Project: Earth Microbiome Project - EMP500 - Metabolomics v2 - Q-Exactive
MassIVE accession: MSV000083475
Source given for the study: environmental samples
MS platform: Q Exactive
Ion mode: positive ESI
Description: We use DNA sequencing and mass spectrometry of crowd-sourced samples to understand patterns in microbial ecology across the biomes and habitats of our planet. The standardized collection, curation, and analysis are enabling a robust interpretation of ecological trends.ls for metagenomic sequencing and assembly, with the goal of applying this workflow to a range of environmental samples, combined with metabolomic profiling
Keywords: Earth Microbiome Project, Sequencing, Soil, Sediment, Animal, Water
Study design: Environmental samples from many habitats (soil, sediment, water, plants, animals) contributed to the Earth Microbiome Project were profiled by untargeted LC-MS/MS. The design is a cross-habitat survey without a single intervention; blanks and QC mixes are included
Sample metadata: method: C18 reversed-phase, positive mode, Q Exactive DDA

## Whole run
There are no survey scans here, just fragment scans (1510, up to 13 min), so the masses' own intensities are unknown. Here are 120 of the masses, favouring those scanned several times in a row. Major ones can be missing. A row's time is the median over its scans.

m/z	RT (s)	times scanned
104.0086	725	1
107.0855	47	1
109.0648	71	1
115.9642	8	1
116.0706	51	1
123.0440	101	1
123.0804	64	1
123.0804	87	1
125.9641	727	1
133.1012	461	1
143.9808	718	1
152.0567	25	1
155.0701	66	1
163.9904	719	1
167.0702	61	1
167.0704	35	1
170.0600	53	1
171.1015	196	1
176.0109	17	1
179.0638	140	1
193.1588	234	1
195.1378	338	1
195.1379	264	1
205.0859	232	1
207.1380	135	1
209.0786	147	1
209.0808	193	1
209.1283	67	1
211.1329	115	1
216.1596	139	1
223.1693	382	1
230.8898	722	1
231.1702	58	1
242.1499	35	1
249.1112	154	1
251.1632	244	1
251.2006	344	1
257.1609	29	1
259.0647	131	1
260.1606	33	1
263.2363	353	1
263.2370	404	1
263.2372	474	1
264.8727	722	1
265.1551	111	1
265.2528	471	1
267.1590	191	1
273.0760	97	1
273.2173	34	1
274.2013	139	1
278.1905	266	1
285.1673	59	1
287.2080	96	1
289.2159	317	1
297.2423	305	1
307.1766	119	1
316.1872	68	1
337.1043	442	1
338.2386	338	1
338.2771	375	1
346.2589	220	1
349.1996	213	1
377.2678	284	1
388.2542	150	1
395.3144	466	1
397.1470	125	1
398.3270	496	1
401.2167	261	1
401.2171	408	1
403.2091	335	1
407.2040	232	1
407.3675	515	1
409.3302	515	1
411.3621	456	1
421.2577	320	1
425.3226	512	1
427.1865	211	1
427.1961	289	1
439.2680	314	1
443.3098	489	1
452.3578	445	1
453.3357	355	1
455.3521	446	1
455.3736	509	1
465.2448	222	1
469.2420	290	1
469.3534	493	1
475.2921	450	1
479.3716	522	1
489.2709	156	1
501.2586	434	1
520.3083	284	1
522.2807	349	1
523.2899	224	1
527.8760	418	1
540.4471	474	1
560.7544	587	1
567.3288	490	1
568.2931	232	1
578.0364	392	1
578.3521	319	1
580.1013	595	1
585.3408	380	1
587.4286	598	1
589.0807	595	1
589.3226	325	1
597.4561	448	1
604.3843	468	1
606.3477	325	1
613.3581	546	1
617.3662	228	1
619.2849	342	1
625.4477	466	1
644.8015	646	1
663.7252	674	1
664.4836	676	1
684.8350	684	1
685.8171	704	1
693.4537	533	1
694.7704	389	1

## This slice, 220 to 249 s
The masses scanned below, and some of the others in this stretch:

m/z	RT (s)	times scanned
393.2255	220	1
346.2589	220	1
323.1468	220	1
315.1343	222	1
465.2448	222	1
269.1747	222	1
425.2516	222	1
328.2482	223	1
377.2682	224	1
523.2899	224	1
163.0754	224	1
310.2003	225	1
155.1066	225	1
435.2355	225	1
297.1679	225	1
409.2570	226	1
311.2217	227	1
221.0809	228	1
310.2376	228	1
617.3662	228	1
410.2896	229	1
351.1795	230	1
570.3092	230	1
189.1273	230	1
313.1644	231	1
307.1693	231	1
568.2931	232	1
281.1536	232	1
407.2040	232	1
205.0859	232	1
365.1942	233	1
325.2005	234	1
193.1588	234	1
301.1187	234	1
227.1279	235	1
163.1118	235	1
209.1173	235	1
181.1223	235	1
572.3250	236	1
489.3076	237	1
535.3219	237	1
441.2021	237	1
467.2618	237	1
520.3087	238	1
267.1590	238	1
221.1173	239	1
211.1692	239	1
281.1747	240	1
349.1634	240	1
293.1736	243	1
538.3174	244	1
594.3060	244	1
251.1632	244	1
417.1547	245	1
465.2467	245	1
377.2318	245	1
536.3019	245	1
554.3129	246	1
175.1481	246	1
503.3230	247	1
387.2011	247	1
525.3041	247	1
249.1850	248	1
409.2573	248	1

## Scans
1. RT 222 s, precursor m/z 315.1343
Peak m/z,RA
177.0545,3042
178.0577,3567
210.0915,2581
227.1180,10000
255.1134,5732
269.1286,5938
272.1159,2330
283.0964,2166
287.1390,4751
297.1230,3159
C17H19N2O4+; most likely C17H18N2O4 as [M+H]+. No structure assigned.
Assigned peaks:
177.0545 C10H9O3+ (loss of C7H10N2O)
210.0915 C14H12NO+ (loss of C3H7NO3)
227.1180 C14H15N2O+ (loss of C3H4O3)
255.1134 C15H15N2O2+ (loss of C2H4O2)
269.1286 C16H17N2O2+ (loss of CH2O2)
272.1159 C15H16N2O3+•
287.1390 C16H19N2O3+ (loss of CO)
297.1230 C17H17N2O3+ (loss of H2O)
Structure candidates for C17H18N2O4 [M+H]+, most likely first:
C=CC1=C(C)C(=O)NC1=Cc1[nH]c(C=O)c(CCC(=O)O)c1C: 0.18
C=CC1=C(C)C(=Cc2[nH]c(C=O)c(CCC(=O)O)c2C)NC1=O: 0.09
something else: 0.73

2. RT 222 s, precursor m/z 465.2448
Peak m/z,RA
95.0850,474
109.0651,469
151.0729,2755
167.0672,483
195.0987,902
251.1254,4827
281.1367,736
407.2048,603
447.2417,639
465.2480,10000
C23H38NaO8+; most likely C23H38O8 as [M+Na]+. No structure assigned.
Assigned peaks:
95.0850 C7H11+
109.0651 C7H9O+
151.0729 C7H12NaO2+
167.0672 C7H12NaO3+
195.0987 C9H16NaO3+
251.1254 C12H20NaO4+
281.1367 C13H22NaO5+ (loss of C10H16O3)
407.2048 C20H32NaO7+ (loss of C3H6O)
465.2480 precursor

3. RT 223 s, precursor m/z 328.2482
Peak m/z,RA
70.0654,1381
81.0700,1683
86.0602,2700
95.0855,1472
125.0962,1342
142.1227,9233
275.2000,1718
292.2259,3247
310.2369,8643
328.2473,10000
Ion formula C18H34NO4+; adduct and structure open.
Assigned peaks:
70.0654 C4H8N+
81.0700 C6H9+
86.0602 C4H8NO+
95.0855 C7H11+
125.0962 C8H13O+
142.1227 C8H16NO+ (loss of C10H18O3)
275.2000 C18H27O2+ (loss of 2 H2O + NH3)
310.2369 C18H32NO3+ (loss of H2O)
328.2473 precursor

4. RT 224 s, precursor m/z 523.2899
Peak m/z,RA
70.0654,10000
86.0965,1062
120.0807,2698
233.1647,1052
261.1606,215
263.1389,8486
Ion formula C29H39N4O5+; adduct and structure open.
Assigned peaks:
70.0654 C4H8N+
86.0965 C5H12N+
120.0807 C8H10N+
233.1647 C14H21N2O+
263.1389 C14H19N2O3+

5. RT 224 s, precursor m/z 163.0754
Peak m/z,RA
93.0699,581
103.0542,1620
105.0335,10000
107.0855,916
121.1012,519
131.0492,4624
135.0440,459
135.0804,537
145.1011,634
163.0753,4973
Ion formula C10H11O2+; adduct and structure open.
Assigned peaks:
93.0699 C7H9+ (loss of C3H2O2)
103.0542 C8H7+ (loss of C2H4O2)
105.0335 C7H5O+ (loss of C3H6O)
107.0855 C8H11+ (loss of C2O2)
131.0492 C9H7O+ (loss of CH4O)
135.0440 C8H7O2+ (loss of C2H4)
135.0804 C9H11O+ (loss of CO)
163.0753 precursor

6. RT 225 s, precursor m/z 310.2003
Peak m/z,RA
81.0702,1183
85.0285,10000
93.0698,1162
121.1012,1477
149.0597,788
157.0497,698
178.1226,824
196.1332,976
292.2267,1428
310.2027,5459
Lipid: CAR 10:3 (C17H27NO4, [M+H]+).
Assigned peaks:
81.0702 C6H9+
85.0285 C4H5O2+
93.0698 C7H9+
121.1012 C9H13+ (loss of C8H15NO4)
149.0597 C9H9O2+ (loss of C8H19NO2)
157.0497 C7H9O4+ (loss of C10H19N)
178.1226 C11H16NO+ (loss of C6H12O3)
196.1332 C11H18NO2+ (loss of C6H10O2)
310.2027 precursor

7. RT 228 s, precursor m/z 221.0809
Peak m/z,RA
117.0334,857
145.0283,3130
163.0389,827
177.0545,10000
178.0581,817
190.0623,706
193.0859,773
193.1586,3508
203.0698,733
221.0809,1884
Tentatively 5-(4-hydroxy-3-methoxyphenyl)-3-oxopent-4-enal, COc1cc(C=CC(=O)CC=O)ccc1O (C12H12O4, [M+H]+). Class: Cinnamic acids and derivatives.
Assigned peaks:
117.0334 C8H5O+ (loss of C4H8O3)
145.0283 C9H5O2+ (loss of C3H8O2)
163.0389 C9H7O3+ (loss of C3H6O)
177.0545 C10H9O3+ (loss of C2H4O)
193.0859 C11H13O3+ (loss of CO)
203.0698 C12H11O3+ (loss of H2O)
221.0809 precursor
Structure candidates for C12H12O4 [M+H]+, most likely first:
5-(4-hydroxy-3-methoxyphenyl)-3-oxopent-4-enal, COc1cc(C=CC(=O)CC=O)ccc1O: 0.63
2-[(4-hydroxy-3-methoxyphenyl)methylidene]-3-oxobutanal, COc1cc(C=C(C=O)C(C)=O)ccc1O: 0.08
5-(4-hydroxy-3-methoxyphenyl)pent-4-ene-2,3-dione, COc1cc(C=CC(=O)C(C)=O)ccc1O: 0.08
something else: 0.21

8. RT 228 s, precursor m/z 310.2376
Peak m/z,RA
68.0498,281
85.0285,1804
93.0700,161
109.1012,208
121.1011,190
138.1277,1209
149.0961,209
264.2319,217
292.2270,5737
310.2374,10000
Ion formula C18H32NO3+; adduct and structure open.
Assigned peaks:
68.0498 C4H6N+
85.0285 C4H5O2+
138.1277 C9H16N+ (loss of C9H16O3)
292.2270 C18H30NO2+ (loss of H2O)
310.2374 precursor

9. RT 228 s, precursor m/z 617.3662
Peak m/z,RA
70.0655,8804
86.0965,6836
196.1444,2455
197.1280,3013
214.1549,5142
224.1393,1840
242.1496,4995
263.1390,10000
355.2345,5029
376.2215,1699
C31H49N6O7+; most likely C31H48N6O7 as [M+H]+. No structure assigned. Class: Polypeptides.
Assigned peaks:
70.0655 C4H8N+
86.0965 C5H12N+
196.1444 C10H18N3O+
197.1280 C10H17N2O2+
214.1549 C10H20N3O2+
224.1393 C11H18N3O2+
242.1496 C11H20N3O3+
263.1390 C14H19N2O3+
355.2345 C17H31N4O4+

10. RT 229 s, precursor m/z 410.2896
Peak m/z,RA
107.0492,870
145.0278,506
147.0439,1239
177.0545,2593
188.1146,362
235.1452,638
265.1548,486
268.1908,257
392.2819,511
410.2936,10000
Fragments with one fitting formula: 107.0492 C7H7O+.

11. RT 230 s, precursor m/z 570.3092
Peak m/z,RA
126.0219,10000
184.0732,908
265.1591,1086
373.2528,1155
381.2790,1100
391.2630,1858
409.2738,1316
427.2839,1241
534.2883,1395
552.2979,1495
Ion formula C29H48NO8S+; adduct and structure open.
Assigned peaks:
126.0219 C2H8NO3S+
265.1591 C19H21O+
373.2528 C27H33O+
381.2790 C26H37O2+
391.2630 C27H35O2+
409.2738 C27H37O3+
427.2839 C27H39O4+
534.2883 C29H44NO6S+ (loss of 2 H2O)
552.2979 C29H46NO7S+ (loss of H2O)

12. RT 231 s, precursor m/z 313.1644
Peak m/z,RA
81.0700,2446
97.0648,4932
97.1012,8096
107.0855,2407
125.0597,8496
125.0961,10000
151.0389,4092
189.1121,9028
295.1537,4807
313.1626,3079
Ion formula C16H25O6+; adduct and structure open.
Assigned peaks:
81.0700 C6H9+
97.0648 C6H9O+
97.1012 C7H13+
107.0855 C8H11+
125.0597 C7H9O2+ (loss of C9H16O4)
125.0961 C8H13O+ (loss of C8H12O5)
151.0389 C8H7O3+ (loss of C8H18O3)
189.1121 C9H17O4+ (loss of C7H8O2)
295.1537 C16H23O5+ (loss of H2O)
313.1626 precursor

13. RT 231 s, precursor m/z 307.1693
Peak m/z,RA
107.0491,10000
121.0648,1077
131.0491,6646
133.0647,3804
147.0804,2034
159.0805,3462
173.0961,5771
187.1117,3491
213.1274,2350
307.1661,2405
Ion formula C21H23O2+; adduct and structure open.
Assigned peaks:
107.0491 C7H7O+
121.0648 C8H9O+ (loss of C13H14O)
131.0491 C9H7O+ (loss of C12H16O)
133.0647 C9H9O+ (loss of C12H14O)
147.0804 C10H11O+ (loss of C11H12O)
159.0805 C11H11O+ (loss of C10H12O)
173.0961 C12H13O+ (loss of C9H10O)
187.1117 C13H15O+ (loss of C8H8O)
213.1274 C15H17O+ (loss of C6H6O)
307.1661 precursor

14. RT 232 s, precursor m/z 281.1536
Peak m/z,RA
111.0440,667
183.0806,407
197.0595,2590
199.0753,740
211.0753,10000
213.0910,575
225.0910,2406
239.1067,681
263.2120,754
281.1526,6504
Ion formula C19H21O2+; adduct and structure open.
Assigned peaks:
111.0440 C6H7O2+ (loss of C13H14)
183.0806 C13H11O+ (loss of C6H10O)
197.0595 C13H9O2+ (loss of C6H12)
199.0753 C13H11O2+ (loss of C6H10)
211.0753 C14H11O2+ (loss of C5H10)
213.0910 C14H13O2+ (loss of C5H8)
225.0910 C15H13O2+ (loss of C4H8)
239.1067 C16H15O2+ (loss of C3H6)
281.1526 precursor

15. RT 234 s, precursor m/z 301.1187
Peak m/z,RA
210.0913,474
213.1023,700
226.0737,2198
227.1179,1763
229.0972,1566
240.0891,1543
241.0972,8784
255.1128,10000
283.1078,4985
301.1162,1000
C16H17N2O4+; most likely C16H16N2O4 as [M+H]+. No structure assigned.
Assigned peaks:
210.0913 C14H12NO+ (loss of C2H5NO3)
213.1023 C13H13N2O+ (loss of C3H4O3)
226.0737 C13H10N2O2+•
227.1179 C14H15N2O+ (loss of C2H2O3)
229.0972 C13H13N2O2+ (loss of C3H4O2)
240.0891 C14H12N2O2+•
241.0972 C14H13N2O2+ (loss of C2H4O2)
255.1128 C15H15N2O2+ (loss of CH2O2)
283.1078 C16H15N2O3+ (loss of H2O)
301.1162 precursor
Structure candidates for C16H16N2O4 [M+H]+, most likely first:
C=CC1=C(C)C(=CC2=NC(=O)C(CCC(=O)O)=C2C)NC1=O: 0.16
something else: 0.84

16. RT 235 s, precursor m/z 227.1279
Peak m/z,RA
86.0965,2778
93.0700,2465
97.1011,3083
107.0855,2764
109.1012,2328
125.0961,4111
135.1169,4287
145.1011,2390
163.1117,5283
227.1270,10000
Precursor loses CH2O2 + H2O to 163.1117. Fragments with one fitting formula: 163.1117 C11H15O+, 135.1169 C10H15+, 125.0961 C8H13O+, 109.1012 C8H13+, 107.0855 C8H11+, 97.1011 C7H13+, 93.0700 C7H9+, 86.0965 C5H12N+. Commonly read as 86.0965 (leucine or isoleucine immonium), though other structures fit.

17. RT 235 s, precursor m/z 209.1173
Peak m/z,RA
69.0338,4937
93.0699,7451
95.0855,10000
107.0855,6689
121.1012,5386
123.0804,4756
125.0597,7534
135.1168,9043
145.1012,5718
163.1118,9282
Ion formula C12H17O3+; adduct and structure open.
Assigned peaks:
69.0338 C4H5O+ (loss of C8H12O2)
93.0699 C7H9+ (loss of C5H8O3)
95.0855 C7H11+ (loss of C5H6O3)
107.0855 C8H11+ (loss of C4H6O3)
121.1012 C9H13+ (loss of C3H4O3)
123.0804 C8H11O+ (loss of C4H6O2)
125.0597 C7H9O2+ (loss of C5H8O)
135.1168 C10H15+ (loss of C2H2O3)
145.1012 C11H13+ (loss of CH2O2 + H2O)
163.1118 C11H15O+ (loss of CH2O2)

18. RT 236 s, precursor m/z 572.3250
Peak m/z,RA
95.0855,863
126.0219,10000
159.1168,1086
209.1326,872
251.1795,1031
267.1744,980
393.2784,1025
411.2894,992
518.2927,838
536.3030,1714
Ion formula C29H50NO8S+; adduct and structure open. Class: Steroids and steroid derivatives.
Assigned peaks:
95.0855 C7H11+
126.0219 C2H8NO3S+
159.1168 C12H15+
209.1326 C16H17+
251.1795 C19H23+
267.1744 C19H23O+
393.2784 C27H37O2+
411.2894 C27H39O3+
518.2927 C29H44NO5S+ (loss of 3 H2O)
536.3030 C29H46NO6S+ (loss of 2 H2O)

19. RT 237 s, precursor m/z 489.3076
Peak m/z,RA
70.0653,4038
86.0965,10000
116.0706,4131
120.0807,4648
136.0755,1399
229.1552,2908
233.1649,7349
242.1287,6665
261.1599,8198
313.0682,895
C26H41N4O5+; most likely C26H40N4O5 as [M+H]+. No structure assigned. Class: Polypeptides.
Assigned peaks:
70.0653 C4H8N+
86.0965 C5H12N+
116.0706 C5H10NO2+
120.0807 C8H10N+
136.0755 C8H10NO+
229.1552 C11H21N2O3+
233.1649 C14H21N2O+
242.1287 C14H16N3O+
261.1599 C15H21N2O2+
Structure candidates for C26H40N4O5 [M+H]+, most likely first:
CCC(C)C(N)C(=O)NC(Cc1ccccc1)C(=O)NC(C(=O)N1CCCC1C(=O)O)C(C)CC (in silico): 0.09
CCC(C)C(N)C(=O)NC(Cc1ccccc1)C(=O)NC(CC(C)C)C(=O)N1CCCC1C(=O)O (in silico): 0.03
CCC(C)C(NC(=O)C(Cc1ccccc1)NC(=O)C(N)CC(C)C)C(=O)N1CCCC1C(=O)O (in silico): 0.03
something else: 0.85

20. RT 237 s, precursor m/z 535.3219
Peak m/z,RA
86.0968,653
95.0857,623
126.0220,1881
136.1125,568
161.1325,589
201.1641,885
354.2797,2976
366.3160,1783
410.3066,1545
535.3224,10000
Ion formula probably C29H47N2O5S+. This ion alone may not settle the call.
Assigned peaks:
86.0968 C5H12N+
95.0857 C7H11+
126.0220 C2H8NO3S+
136.1125 C9H14N+
161.1325 C12H17+
201.1641 C15H21+
354.2797 C24H36NO+ (loss of C5H11NO4S)
366.3160 C26H40N+ (loss of C3H7NO5S)
410.3066 C27H40NO2+ (loss of C2H7NO3S)
535.3224 precursor

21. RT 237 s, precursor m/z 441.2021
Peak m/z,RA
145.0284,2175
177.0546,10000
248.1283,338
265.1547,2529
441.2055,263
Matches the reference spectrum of Diferuloyl putrescine. Formula C24H28N2O6, ion [M+H]+, structure COc1cc(C=CC(=O)NCCCCNC(=O)C=Cc2ccc(O)c(OC)c2)ccc1O. Compound class: Benzenoids > Phenols.
Assigned peaks:
145.0284 C9H5O2+
177.0546 C10H9O3+ feruloyl acylium
248.1283 C14H18NO3+ (loss of C10H11NO3)
265.1547 C14H21N2O3+ (loss of C10H8O3)
441.2055 precursor

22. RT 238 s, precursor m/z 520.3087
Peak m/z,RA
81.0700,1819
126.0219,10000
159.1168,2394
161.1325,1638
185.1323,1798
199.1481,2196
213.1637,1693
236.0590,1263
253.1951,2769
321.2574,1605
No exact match. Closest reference: (((7a,12b)-7,12-dihydroxy-24-oxocholan-24-yl)amino)ethanesulfonic acid, CC(CCC(=O)NCCS(=O)(=O)O)C1CCC2C3C(O)CC4CCCCC4(C)C3CC(O)C12C ([M+H-2H2O]+ 464.2829), shifted by +56.0262 (+C3H4O). (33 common, 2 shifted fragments) Ion formula C29H46NO5S+. The formula is firmer than the structure.
Assigned peaks:
81.0700 C6H9+
126.0219 C2H8NO3S+
159.1168 C12H15+
161.1325 C12H17+
185.1323 C14H17+
199.1481 C15H19+
213.1637 C16H21+
321.2574 C24H33+ (loss of C5H13NO5S)

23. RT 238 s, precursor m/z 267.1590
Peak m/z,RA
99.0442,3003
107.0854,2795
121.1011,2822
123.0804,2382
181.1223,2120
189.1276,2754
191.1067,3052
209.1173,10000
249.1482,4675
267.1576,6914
Ion formula C15H23O4+; adduct and structure open.
Assigned peaks:
99.0442 C5H7O2+ (loss of C10H16O2)
107.0854 C8H11+ (loss of C7H12O4)
121.1011 C9H13+ (loss of C6H10O4)
123.0804 C8H11O+ (loss of C7H12O3)
181.1223 C11H17O2+ (loss of C4H6O2)
189.1276 C13H17O+ (loss of C2H6O3)
191.1067 C12H15O2+ (loss of C3H8O2)
209.1173 C12H17O3+ (loss of C3H6O)
249.1482 C15H21O3+ (loss of H2O)
267.1576 precursor

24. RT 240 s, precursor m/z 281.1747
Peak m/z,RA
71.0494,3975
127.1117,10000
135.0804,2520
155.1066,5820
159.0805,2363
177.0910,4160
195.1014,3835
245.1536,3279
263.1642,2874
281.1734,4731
Ion formula C16H25O4+; adduct and structure open.
Assigned peaks:
71.0494 C4H7O+
127.1117 C8H15O+ (loss of C8H10O3)
135.0804 C9H11O+ (loss of C7H14O3)
155.1066 C9H15O2+ (loss of C7H10O2)
177.0910 C11H13O2+ (loss of C5H12O2)
195.1014 C11H15O3+ (loss of C5H10O)
245.1536 C16H21O2+ (loss of 2 H2O)
263.1642 C16H23O3+ (loss of H2O)
281.1734 precursor

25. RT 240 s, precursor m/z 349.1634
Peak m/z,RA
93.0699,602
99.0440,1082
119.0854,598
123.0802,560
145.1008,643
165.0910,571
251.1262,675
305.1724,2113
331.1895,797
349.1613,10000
Precursor loses CO2 to 305.1724. Fragments with one fitting formula: 145.1008 C11H13+, 123.0802 C8H11O+, 119.0854 C9H11+, 99.0440 C5H7O2+, 93.0699 C7H9+.

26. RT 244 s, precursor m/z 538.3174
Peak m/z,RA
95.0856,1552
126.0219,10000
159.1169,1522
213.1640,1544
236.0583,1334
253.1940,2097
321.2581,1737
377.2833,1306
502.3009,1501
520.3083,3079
Ion formula C29H48NO6S+; adduct and structure open. Class: Steroids and steroid derivatives.
Assigned peaks:
95.0856 C7H11+
126.0219 C2H8NO3S+
159.1169 C12H15+
213.1640 C16H21+
236.0583 C8H14NO5S+
321.2581 C24H33+
377.2833 C27H37O+
520.3083 C29H46NO5S+ (loss of H2O)

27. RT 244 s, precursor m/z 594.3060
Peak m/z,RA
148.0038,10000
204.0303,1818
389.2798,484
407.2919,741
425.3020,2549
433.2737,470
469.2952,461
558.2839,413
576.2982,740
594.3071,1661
C29H49NNaO8S+; most likely C29H49NO8S as [M+Na]+. No structure assigned. Class: Steroids and steroid derivatives.
Assigned peaks:
204.0303 C5H11NNaO4S+
407.2919 C26H40NaO2+ (loss of C3H9NO6S)
425.3020 C26H42NaO3+ (loss of C3H7NO5S)
433.2737 C24H42NaO3S+ (loss of C5H7NO5)
469.2952 C24H46NaO5S+ (loss of C5H3NO3)
576.2982 C29H47NNaO7S+ (loss of H2O)
594.3071 precursor

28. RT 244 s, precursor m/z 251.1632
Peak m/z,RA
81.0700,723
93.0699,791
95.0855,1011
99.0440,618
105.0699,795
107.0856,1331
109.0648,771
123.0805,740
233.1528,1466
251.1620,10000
Level 3: related to the [M+H-2H2O]+ ion of Dihydroartemisinin, CC1CCC2C(C)C(O)OC3OC4(C)CCC1C32OO4, with +H2 (+2.0157 Da). (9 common, 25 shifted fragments) That gives C15H23O3+. The formula is firmer than the structure.
Assigned peaks:
81.0700 C6H9+ (loss of C9H14O3)
93.0699 C7H9+ (loss of C8H14O3)
95.0855 C7H11+ (loss of C8H12O3)
105.0699 C8H9+ (loss of C7H14O3)
107.0856 C8H11+ (loss of C7H12O3)
109.0648 C7H9O+ (loss of C8H14O2)
123.0805 C8H11O+ (loss of C7H12O2)
233.1528 C15H21O2+ (loss of H2O)
251.1620 precursor

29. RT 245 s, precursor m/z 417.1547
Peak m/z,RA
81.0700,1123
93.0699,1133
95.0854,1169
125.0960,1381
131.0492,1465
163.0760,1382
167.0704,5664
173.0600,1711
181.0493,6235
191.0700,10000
Ion formula C22H25O8+; adduct and structure open.
Assigned peaks:
81.0700 C6H9+
93.0699 C7H9+
95.0854 C7H11+
125.0960 C8H13O+
131.0492 C9H7O+
163.0760 C10H11O2+
167.0704 C9H11O3+
173.0600 C11H9O2+
181.0493 C9H9O4+
191.0700 C11H11O3+

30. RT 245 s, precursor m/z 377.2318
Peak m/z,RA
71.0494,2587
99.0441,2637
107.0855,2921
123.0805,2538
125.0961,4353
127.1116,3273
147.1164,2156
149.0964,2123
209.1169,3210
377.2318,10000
Ion formula probably C22H33O5+.
Assigned peaks:
71.0494 C4H7O+
99.0441 C5H7O2+
107.0855 C8H11+
123.0805 C8H11O+
125.0961 C8H13O+
127.1116 C8H15O+
147.1164 C11H15+
149.0964 C10H13O+
209.1169 C12H17O3+ (loss of C10H16O2)
377.2318 precursor

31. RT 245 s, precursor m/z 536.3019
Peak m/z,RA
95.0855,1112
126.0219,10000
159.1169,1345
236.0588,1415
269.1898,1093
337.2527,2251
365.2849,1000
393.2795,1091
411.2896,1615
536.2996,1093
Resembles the [M+H-2H2O]+ spectrum of taurohyocholic acid (CC(CCC(=O)NCCS(=O)(=O)O)C1CCC2C3C(O)C(O)C4CC(O)CCC4(C)C3CCC12C, m/z 480.2778); the precursor differs by +C3H4O. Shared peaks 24, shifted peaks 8. Ion formula C29H46NO6S+. The link is tentative.
Assigned peaks:
95.0855 C7H11+
126.0219 C2H8NO3S+
159.1169 C12H15+
269.1898 C19H25O+
337.2527 C24H33O+ (loss of C5H13NO5S)
365.2849 C26H37O+ (loss of C3H9NO5S)
393.2795 C27H37O2+
411.2896 C27H39O3+ (loss of C2H7NO3S)
536.2996 precursor

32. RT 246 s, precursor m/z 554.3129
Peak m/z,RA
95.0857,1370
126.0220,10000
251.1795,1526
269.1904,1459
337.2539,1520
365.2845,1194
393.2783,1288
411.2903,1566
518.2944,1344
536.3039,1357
Precursor ion composition C29H48NO7S+; no structure assigned.
Assigned peaks:
95.0857 C7H11+
126.0220 C2H8NO3S+
251.1795 C19H23+
269.1904 C19H25O+
365.2845 C26H37O+
393.2783 C27H37O2+
411.2903 C27H39O3+
518.2944 C29H44NO5S+ (loss of 2 H2O)
536.3039 C29H46NO6S+ (loss of H2O)

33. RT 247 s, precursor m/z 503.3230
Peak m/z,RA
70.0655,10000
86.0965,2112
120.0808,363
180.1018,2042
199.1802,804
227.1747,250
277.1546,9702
Fragments with one fitting formula: 86.0965 C5H12N+, 70.0655 C4H8N+. Commonly read as 86.0965 (leucine or isoleucine immonium), 70.0655 (proline immonium), though other structures fit. Formula candidates: C27H43N4O5+ 0.27.

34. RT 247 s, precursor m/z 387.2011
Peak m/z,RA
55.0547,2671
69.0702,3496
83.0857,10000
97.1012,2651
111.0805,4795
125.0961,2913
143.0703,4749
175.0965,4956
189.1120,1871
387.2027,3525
Ion formula probably C19H31O8+.
Assigned peaks:
55.0547 C4H7+
69.0702 C5H9+
83.0857 C6H11+
97.1012 C7H13+
111.0805 C7H11O+
125.0961 C8H13O+
143.0703 C7H11O3+
175.0965 C8H15O4+
189.1120 C9H17O4+ (loss of C10H14O4)
387.2027 precursor

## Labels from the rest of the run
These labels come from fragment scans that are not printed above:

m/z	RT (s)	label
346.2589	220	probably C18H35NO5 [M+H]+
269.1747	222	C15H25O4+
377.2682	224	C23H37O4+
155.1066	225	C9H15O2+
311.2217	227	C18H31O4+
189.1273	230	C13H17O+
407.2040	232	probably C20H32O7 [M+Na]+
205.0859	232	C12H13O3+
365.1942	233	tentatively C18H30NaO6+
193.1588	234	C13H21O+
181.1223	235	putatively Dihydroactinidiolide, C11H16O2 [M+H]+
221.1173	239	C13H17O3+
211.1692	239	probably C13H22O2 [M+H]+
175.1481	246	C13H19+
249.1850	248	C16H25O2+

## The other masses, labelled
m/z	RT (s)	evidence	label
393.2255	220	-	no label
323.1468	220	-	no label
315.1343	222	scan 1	probably C17H18N2O4 [M+H]+
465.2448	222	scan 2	probably C23H38O8 [M+Na]+
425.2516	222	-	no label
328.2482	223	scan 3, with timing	probably [M+H-H2O]+ of the molecule that gives 346.2589 (C18H35NO5)
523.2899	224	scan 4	C29H39N4O5+
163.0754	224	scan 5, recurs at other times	C10H11O2+ (perhaps background, or a peak's tail)
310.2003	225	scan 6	CAR 10:3, C17H27NO4 [M+H]+
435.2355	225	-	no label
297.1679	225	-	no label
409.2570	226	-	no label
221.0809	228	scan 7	tentatively 5-(4-hydroxy-3-methoxyphenyl)-3-oxopent-4-enal, C12H12O4 [M+H]+
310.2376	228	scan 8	C18H32NO3+
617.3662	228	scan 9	probably C31H48N6O7 [M+H]+
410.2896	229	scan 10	no label
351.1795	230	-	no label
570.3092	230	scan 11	C29H48NO8S+
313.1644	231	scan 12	C16H25O6+
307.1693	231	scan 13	C21H23O2+
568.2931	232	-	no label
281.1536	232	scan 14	C19H21O2+
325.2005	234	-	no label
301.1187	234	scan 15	probably C16H16N2O4 [M+H]+
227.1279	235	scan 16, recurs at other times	no label (perhaps background, or a peak's tail)
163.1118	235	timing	probably [M+H-H2O]+ of the molecule that gives 181.1223 (putatively Dihydroactinidiolide)
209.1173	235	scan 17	C12H17O3+
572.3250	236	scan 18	C29H50NO8S+
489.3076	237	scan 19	probably C26H40N4O5 [M+H]+
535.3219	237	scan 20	tentatively C29H47N2O5S+
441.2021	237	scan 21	putatively Diferuloyl putrescine, C24H28N2O6 [M+H]+
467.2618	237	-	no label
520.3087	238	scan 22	C29H46NO5S+
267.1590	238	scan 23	C15H23O4+
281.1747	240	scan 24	C16H25O4+
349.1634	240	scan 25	no label
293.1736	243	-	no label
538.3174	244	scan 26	C29H48NO6S+
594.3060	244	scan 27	probably C29H49NO8S [M+Na]+
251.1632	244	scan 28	C15H23O3+
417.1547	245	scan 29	C22H25O8+
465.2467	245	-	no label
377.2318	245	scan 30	tentatively C22H33O5+
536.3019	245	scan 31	C29H46NO6S+
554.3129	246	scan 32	C29H48NO7S+
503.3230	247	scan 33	no label
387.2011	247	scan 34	tentatively C19H31O8+
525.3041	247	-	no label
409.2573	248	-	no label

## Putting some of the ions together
- At 220 s, 2 masses probably come from one molecule, C18H35NO5: 346.2589 [M+H]+ and 328.2482 [M+H-H2O]+.
- At 235 s, 2 masses probably come from one molecule, putatively Dihydroactinidiolide (C11H16O2): 181.1223 [M+H]+ and 163.1118 [M+H-H2O]+.